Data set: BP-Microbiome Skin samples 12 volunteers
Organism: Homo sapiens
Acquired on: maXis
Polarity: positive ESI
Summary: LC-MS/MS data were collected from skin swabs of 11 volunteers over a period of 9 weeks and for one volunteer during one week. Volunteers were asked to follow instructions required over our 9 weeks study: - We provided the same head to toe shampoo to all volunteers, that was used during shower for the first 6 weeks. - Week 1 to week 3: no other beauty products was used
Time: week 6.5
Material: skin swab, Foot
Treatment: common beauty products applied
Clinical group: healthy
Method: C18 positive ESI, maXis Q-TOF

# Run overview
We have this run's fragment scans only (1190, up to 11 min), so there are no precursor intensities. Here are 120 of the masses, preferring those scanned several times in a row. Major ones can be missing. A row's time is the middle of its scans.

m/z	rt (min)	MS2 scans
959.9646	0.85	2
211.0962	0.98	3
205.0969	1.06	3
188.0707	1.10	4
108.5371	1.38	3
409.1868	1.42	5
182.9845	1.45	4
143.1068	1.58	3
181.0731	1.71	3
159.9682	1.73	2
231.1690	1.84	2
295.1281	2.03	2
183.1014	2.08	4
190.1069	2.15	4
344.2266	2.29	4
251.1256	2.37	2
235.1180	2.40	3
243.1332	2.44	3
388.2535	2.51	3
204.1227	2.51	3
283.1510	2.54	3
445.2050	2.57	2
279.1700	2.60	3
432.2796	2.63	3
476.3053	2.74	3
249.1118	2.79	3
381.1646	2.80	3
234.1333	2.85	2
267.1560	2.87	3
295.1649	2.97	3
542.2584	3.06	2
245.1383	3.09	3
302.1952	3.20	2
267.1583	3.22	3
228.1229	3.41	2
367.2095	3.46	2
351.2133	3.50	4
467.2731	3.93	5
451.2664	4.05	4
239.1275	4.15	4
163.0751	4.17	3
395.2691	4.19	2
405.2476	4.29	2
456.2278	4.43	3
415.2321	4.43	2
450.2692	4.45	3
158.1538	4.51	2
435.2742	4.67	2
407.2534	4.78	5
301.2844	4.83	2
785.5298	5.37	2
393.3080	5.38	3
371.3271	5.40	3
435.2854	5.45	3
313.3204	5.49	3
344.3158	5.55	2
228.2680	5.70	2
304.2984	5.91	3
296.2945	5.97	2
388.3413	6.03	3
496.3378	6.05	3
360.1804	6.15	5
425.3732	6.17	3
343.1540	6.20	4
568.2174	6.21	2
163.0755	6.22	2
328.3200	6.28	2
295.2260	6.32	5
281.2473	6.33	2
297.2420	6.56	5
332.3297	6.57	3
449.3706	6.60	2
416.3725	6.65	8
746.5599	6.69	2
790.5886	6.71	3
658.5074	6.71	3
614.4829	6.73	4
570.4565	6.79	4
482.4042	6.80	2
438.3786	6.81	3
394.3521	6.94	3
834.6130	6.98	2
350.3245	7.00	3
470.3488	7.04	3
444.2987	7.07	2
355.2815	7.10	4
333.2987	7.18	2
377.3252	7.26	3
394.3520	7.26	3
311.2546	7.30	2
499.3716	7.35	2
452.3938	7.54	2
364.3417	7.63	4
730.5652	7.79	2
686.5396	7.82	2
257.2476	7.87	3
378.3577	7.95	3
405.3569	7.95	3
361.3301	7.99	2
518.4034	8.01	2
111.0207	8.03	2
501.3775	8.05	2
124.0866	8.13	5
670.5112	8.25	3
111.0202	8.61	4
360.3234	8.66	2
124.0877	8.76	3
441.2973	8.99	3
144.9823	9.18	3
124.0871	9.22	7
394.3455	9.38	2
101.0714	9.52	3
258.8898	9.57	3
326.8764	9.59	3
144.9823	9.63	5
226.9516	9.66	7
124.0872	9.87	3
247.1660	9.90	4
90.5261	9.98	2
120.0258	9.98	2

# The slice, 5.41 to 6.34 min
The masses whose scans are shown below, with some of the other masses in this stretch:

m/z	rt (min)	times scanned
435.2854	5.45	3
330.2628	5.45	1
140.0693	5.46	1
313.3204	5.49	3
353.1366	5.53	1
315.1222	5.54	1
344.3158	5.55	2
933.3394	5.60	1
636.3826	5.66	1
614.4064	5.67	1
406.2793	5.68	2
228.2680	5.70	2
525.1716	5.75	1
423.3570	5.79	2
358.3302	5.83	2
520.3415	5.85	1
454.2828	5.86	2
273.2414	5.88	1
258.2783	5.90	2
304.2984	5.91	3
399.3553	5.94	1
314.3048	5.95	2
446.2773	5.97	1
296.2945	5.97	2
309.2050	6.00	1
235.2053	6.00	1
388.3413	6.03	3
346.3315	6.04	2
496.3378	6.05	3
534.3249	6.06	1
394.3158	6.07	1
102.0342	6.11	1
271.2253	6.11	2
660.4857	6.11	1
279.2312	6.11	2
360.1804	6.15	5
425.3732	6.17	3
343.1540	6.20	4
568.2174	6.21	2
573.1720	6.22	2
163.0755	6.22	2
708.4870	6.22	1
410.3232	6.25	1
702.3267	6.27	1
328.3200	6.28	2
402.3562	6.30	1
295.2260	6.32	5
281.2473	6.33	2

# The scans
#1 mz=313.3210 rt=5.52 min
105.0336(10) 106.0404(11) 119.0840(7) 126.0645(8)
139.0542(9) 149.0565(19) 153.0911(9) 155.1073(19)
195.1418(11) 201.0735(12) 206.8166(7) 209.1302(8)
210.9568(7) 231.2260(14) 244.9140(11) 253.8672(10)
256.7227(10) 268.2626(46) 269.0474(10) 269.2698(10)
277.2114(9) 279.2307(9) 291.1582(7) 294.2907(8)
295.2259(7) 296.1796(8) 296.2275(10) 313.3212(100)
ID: Best ion formula, uncertain: C19H41N2O+. A better scan would help confirm this.

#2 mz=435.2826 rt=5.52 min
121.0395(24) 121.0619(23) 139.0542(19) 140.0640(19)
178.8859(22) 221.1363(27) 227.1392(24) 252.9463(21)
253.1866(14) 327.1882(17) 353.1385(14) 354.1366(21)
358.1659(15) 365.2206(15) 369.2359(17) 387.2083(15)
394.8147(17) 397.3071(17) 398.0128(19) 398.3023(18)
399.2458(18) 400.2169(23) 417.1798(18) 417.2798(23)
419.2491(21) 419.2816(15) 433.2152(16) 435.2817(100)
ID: Best ion formula, uncertain: C24H39N2O5+. A better scan would help confirm this. Much of the strong signal is not assigned to this ion.

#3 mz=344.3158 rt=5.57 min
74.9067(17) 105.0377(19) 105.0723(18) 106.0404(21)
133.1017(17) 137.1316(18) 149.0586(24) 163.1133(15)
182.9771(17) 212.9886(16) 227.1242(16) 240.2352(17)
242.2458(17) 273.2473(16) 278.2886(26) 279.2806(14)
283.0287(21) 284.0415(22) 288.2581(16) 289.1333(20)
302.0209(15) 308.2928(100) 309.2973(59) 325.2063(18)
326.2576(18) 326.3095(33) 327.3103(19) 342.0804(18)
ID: Best ion formula, uncertain: C20H42NO3+. Much of the strong signal is not assigned to this ion.

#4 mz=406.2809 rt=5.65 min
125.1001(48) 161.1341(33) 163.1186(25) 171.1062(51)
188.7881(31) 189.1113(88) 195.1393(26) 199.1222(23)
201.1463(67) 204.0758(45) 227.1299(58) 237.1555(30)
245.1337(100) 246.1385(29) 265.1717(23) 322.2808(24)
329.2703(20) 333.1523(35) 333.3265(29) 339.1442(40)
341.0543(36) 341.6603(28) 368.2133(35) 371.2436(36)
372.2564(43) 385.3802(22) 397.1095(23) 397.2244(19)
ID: The ion is C20H40NO7+. A better scan would help confirm this. Much of the strong signal is not assigned to this ion.

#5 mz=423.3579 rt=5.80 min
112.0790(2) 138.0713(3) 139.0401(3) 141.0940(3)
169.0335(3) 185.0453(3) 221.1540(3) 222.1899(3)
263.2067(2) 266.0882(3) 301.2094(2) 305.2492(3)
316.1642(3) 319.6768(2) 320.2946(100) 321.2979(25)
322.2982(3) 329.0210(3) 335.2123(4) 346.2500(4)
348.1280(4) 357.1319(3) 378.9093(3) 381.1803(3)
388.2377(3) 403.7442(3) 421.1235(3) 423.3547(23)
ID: C25H47N2O3+; most likely C25H46N2O3 as [M+H]+. No structure assigned. A better scan would help confirm this.
Fragment ions: m/z 320.2946 C21H38NO+; m/z 423.3547 C25H47N2O3+ precursor
Ranked candidates for C25H46N2O3 [M+H]+: 41% CCCCCC=CCC=CCCCCCCCC(=O)NCCC[N+](C)(C)CC(=O)[O-]; 59% something else

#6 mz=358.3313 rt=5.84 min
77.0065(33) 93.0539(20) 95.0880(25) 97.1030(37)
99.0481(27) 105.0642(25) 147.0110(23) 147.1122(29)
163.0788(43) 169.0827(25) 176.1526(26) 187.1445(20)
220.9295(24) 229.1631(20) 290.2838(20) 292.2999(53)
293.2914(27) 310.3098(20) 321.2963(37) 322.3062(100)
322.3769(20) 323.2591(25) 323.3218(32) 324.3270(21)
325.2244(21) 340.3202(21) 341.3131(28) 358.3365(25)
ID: Best ion formula, uncertain: C21H44NO3+. Much of the strong signal is not assigned to this ion.

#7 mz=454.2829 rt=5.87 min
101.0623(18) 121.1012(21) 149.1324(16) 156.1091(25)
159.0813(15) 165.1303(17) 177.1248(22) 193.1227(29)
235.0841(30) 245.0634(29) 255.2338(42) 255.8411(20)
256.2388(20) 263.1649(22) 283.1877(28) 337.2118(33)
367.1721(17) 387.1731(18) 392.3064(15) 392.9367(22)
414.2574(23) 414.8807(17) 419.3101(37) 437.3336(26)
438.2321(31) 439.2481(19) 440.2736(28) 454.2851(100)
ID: Fragments with one fitting formula: 149.1324 C11H17+, 121.1012 C9H13+. No confident formula. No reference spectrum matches.

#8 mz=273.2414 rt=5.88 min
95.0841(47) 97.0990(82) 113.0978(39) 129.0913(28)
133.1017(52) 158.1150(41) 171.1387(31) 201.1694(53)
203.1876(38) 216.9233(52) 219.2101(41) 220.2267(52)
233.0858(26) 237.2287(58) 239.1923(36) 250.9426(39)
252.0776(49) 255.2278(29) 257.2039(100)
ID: Best ion formula, uncertain: C16H33O3+. A better scan would help confirm this. Much of the strong signal is not assigned to this ion.

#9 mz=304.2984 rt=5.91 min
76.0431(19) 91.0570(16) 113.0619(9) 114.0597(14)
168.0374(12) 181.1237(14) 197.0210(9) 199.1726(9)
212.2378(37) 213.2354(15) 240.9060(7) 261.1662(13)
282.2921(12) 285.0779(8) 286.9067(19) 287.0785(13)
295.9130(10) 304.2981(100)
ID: Best ion formula, uncertain: C21H38N+. Much of the strong signal is not assigned to this ion.

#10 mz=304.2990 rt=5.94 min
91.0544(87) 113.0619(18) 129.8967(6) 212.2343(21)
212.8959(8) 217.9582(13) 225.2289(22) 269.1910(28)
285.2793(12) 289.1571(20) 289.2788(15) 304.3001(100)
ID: Best ion formula, uncertain: C21H38N+.

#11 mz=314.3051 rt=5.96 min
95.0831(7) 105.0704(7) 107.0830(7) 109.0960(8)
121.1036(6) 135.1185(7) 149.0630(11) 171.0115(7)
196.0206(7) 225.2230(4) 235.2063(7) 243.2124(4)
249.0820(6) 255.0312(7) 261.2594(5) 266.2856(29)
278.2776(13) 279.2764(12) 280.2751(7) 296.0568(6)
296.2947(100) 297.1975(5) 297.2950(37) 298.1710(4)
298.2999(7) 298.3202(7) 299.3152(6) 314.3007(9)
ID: C19H40NO2+; most likely C19H39NO2 as [M+H]+. No structure assigned.
Fragment ions: m/z 105.0704 C8H9+; m/z 225.2230 C15H29O+ (loss of C4H11NO); m/z 261.2594 C19H33+ (loss of 2 H2O + NH3); m/z 266.2856 C18H36N+ (loss of CH4O2); m/z 296.2947 C19H38NO+ (loss of H2O)
Ranked candidates for C19H39NO2 [M+H]+: 15% 2-(methylamino)octadec-4-ene-1,3-diol, CCCCCCCCCCCCCC=CC(O)C(CO)NC; 85% something else

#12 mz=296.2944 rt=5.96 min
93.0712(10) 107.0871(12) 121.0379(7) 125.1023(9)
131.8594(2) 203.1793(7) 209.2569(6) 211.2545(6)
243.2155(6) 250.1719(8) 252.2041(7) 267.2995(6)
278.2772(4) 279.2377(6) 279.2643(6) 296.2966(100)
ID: Best ion formula, uncertain: C19H38NO+. A better scan would help confirm this.

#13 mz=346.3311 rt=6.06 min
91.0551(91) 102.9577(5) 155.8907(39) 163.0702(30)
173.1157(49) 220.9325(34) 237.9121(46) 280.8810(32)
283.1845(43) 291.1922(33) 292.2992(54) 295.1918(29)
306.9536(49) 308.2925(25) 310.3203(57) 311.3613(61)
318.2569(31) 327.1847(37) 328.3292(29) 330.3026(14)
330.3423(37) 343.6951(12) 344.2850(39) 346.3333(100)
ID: Best ion formula, uncertain: C20H44NO3+. A better scan would help confirm this. Much of the strong signal is not assigned to this ion.

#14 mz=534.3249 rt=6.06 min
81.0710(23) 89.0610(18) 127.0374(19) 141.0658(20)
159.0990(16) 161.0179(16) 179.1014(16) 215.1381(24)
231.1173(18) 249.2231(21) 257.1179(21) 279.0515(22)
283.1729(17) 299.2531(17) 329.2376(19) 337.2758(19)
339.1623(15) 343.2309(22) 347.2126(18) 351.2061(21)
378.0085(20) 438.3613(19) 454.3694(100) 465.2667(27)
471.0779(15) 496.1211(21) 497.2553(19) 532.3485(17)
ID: Precursor loses SO3 to 454.3694. Fragments with one fitting formula: 89.0610 C4H9O2+, 81.0710 C6H9+. Possible markers: 89.0610 (polyethylene glycol unit). Ranked ion formulas (unconfirmed): C30H48NO5S+, score 0.12. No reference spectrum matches.

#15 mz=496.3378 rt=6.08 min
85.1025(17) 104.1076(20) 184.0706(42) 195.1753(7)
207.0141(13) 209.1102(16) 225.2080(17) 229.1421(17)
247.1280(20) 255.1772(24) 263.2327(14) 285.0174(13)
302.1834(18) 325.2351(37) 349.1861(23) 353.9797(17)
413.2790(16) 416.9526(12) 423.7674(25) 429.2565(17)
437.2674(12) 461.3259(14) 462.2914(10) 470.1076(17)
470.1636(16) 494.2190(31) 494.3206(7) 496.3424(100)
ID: The ion is C24H51NO7P+. A better scan would help confirm this.

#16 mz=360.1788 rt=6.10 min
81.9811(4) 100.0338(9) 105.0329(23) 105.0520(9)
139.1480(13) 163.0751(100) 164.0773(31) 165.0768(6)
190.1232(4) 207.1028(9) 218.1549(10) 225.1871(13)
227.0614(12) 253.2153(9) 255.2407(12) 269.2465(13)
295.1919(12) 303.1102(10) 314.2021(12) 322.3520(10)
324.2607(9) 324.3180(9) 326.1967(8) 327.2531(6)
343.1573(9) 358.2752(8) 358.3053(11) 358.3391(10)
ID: Best ion formula, uncertain: C20H26NO5+. A better scan would help confirm this.
Fragment ions: m/z 105.0329 C7H5O+; m/z 139.1480 C10H19+; m/z 163.0751 C10H11O2+; m/z 207.1028 C12H15O3+; m/z 218.1549 C14H20NO+
Ranked candidates for C20H22O5 [M+NH4]+: 10% Di(propylene glycol) dibenzoate, CC(COCC(C)OC(=O)c1ccccc1)OC(=O)c1ccccc1; 90% something else

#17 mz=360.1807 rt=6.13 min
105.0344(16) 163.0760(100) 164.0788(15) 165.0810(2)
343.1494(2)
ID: Tentatively Di(propylene glycol) dibenzoate, CC(COCC(C)OC(=O)c1ccccc1)OC(=O)c1ccccc1 (C20H22O5, [M+NH4]+). Likely class: Benzene and substituted derivatives.
Fragment ions: m/z 105.0344 C7H5O+; m/z 163.0760 C10H11O2+
Ranked candidates for C20H22O5 [M+NH4]+: 62% Di(propylene glycol) dibenzoate, CC(COCC(C)OC(=O)c1ccccc1)OC(=O)c1ccccc1; 14% 2-(2-benzoyloxypropoxy)propyl benzoate, CC(COC(=O)c1ccccc1)OCC(C)OC(=O)c1ccccc1; 6% 2-(1-benzoyloxypropan-2-yloxy)propyl benzoate, CC(COC(=O)c1ccccc1)OC(C)COC(=O)c1ccccc1; 4% 3-(3-benzoyloxypropoxy)propyl benzoate, O=C(OCCCOCCCOC(=O)c1ccccc1)c1ccccc1; 14% something else

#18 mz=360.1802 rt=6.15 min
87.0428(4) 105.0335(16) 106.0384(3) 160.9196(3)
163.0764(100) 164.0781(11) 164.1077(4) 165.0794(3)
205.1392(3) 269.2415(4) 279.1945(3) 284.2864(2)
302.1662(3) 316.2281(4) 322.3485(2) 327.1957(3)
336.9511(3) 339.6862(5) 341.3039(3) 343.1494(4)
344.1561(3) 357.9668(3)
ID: The ion is C20H26NO5+. A better scan would help confirm this.
Fragment ions: m/z 87.0428 C4H7O2+; m/z 105.0335 C7H5O+; m/z 163.0764 C10H11O2+; m/z 164.1077 C10H14NO+

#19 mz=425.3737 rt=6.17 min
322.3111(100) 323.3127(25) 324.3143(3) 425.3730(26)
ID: Tentatively CCCCCCCCC=CCCCCCCCC(=O)NCCC[N+](C)(C)CC(=O)[O-] or a related isomer (C25H48N2O3, [M+H]+).
Fragment ions: m/z 322.3111 C21H40NO+; m/z 425.3730 C25H49N2O3+ precursor

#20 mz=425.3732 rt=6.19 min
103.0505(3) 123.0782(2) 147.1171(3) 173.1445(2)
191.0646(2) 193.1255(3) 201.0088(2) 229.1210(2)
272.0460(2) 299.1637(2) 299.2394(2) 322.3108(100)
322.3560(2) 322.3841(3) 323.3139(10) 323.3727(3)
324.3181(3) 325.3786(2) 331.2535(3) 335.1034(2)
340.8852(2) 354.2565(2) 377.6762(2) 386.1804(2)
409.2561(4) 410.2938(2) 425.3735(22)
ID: C25H49N2O3+; most likely C25H48N2O3 as [M+H]+. No structure assigned. A better scan would help confirm this.
Fragment ions: m/z 322.3108 C21H40NO+; m/z 425.3735 C25H49N2O3+ precursor
Ranked candidates: 21% CCCCCCCCC=CCCCCCCCC(=O)NCCC[N+](C)(C)CC(=O)[O-] as [M+H]+; 8% CCCCCCCCC=CCCCCCCCC(=O)NCCC[N+](C)(C)CC(=O)O as [M]+; 71% something else

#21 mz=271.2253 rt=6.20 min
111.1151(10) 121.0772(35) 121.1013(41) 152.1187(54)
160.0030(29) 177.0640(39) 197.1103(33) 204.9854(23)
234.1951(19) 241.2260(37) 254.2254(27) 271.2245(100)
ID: Best ion formula, uncertain: C16H31O3+. A better scan would help confirm this.

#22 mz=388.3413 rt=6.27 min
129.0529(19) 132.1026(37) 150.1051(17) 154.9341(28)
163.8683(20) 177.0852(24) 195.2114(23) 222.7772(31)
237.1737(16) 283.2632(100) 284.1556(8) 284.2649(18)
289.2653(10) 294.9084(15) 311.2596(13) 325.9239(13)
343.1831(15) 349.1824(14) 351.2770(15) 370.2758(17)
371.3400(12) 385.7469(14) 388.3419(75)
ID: Best ion formula, uncertain: C22H46NO4+. A better scan would help confirm this.

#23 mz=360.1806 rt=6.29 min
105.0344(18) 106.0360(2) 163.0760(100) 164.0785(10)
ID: Tentatively Di(propylene glycol) dibenzoate, CC(COCC(C)OC(=O)c1ccccc1)OC(=O)c1ccccc1 (C20H22O5, [M+NH4]+). Likely class: Benzene and substituted derivatives.
Fragment ions: m/z 105.0344 C7H5O+; m/z 163.0760 C10H11O2+
Ranked candidates for C20H22O5 [M+NH4]+: 63% Di(propylene glycol) dibenzoate, CC(COCC(C)OC(=O)c1ccccc1)OC(=O)c1ccccc1; 14% 2-(2-benzoyloxypropoxy)propyl benzoate, CC(COC(=O)c1ccccc1)OCC(C)OC(=O)c1ccccc1; 6% 2-(1-benzoyloxypropan-2-yloxy)propyl benzoate, CC(COC(=O)c1ccccc1)OC(C)COC(=O)c1ccccc1; 4% 3-(3-benzoyloxypropoxy)propyl benzoate, O=C(OCCCOCCCOC(=O)c1ccccc1)c1ccccc1; 13% something else

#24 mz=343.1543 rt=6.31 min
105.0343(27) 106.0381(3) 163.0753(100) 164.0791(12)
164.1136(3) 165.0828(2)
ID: Appears at about the same time as scan 17, and the two masses fit one molecule, C20H22O5, as [M+NH4]+ there and [M+H]+ here. Likely Di(propylene glycol) dibenzoate, CC(COCC(C)OC(=O)c1ccccc1)OC(=O)c1ccccc1 or a close isomer (C20H22O5, [M+H]+). A better scan would help confirm this.
Fragment ions: m/z 105.0343 C7H5O+; m/z 163.0753 C10H11O2+
Ranked candidates for C20H22O5 [M+H]+: 47% Di(propylene glycol) dibenzoate, CC(COCC(C)OC(=O)c1ccccc1)OC(=O)c1ccccc1; 5% 2-(2-benzoyloxypropoxy)propyl benzoate, CC(COC(=O)c1ccccc1)OCC(C)OC(=O)c1ccccc1; 5% 3-(3-benzoyloxypropoxy)propyl benzoate, O=C(OCCCOCCCOC(=O)c1ccccc1)c1ccccc1; 43% something else

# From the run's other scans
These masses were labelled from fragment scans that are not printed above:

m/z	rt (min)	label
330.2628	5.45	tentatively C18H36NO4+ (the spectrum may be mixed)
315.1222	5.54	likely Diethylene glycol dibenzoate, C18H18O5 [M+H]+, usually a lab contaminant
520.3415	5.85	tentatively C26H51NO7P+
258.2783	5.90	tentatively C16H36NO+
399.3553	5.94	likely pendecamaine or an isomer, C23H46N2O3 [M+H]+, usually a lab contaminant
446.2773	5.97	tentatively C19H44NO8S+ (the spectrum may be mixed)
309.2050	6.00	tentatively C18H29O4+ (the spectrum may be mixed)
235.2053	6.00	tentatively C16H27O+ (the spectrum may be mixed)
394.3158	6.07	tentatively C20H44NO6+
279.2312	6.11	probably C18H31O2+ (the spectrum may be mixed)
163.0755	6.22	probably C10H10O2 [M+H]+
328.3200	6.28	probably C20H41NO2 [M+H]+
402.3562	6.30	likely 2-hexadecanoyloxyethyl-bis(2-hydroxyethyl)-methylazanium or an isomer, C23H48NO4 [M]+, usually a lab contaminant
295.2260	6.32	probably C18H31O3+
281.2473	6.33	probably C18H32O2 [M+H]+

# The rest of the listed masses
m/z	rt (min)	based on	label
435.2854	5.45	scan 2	tentatively C24H39N2O5+ (the spectrum may be mixed)
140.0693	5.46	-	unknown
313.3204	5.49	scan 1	tentatively C19H41N2O+
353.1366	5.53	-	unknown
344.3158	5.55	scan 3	tentatively C20H42NO3+ (the spectrum may be mixed)
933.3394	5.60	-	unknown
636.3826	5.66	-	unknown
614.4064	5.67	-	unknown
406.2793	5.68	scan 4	probably C20H40NO7+ (the spectrum may be mixed)
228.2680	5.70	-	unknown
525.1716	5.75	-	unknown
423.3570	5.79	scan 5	probably C25H46N2O3 [M+H]+
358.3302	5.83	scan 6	tentatively C21H44NO3+ (the spectrum may be mixed)
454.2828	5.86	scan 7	unknown
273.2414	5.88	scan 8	tentatively C16H33O3+ (the spectrum may be mixed)
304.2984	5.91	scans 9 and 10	tentatively C21H38N+ (the spectrum may be mixed)
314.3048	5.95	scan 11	probably C19H39NO2 [M+H]+
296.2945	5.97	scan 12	tentatively C19H38NO+
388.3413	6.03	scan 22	tentatively C22H46NO4+
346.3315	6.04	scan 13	tentatively C20H44NO3+ (the spectrum may be mixed)
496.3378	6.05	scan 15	probably C24H51NO7P+
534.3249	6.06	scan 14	unknown
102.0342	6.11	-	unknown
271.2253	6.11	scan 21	tentatively C16H31O3+
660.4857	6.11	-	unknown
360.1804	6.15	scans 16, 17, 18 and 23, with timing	probably [M+NH4]+ of the molecule that gives 343.1540 (likely Di(propylene glycol) dibenzoate or an isomer), usually a lab contaminant
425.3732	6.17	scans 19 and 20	tentatively CCCCCCCCC=CCCCCCCCC(=O)NCCC[N+](C)(C)CC(=O)[O-] or an isomer, C25H48N2O3 [M+H]+, usually a lab contaminant
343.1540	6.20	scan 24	likely Di(propylene glycol) dibenzoate or an isomer, C20H22O5 [M+H]+, usually a lab contaminant
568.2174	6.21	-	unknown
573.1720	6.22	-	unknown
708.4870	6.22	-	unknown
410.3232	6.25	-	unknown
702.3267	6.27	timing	probably [2M+NH4]+ of the molecule that gives 343.1540 (likely Di(propylene glycol) dibenzoate or an isomer), usually a lab contaminant

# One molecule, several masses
- At 6.20 min, 3 masses probably come from one molecule, likely Di(propylene glycol) dibenzoate or an isomer (C20H22O5), usually a lab contaminant: 343.1540 [M+H]+, 360.1804 [M+NH4]+ and 702.3267 [2M+NH4]+.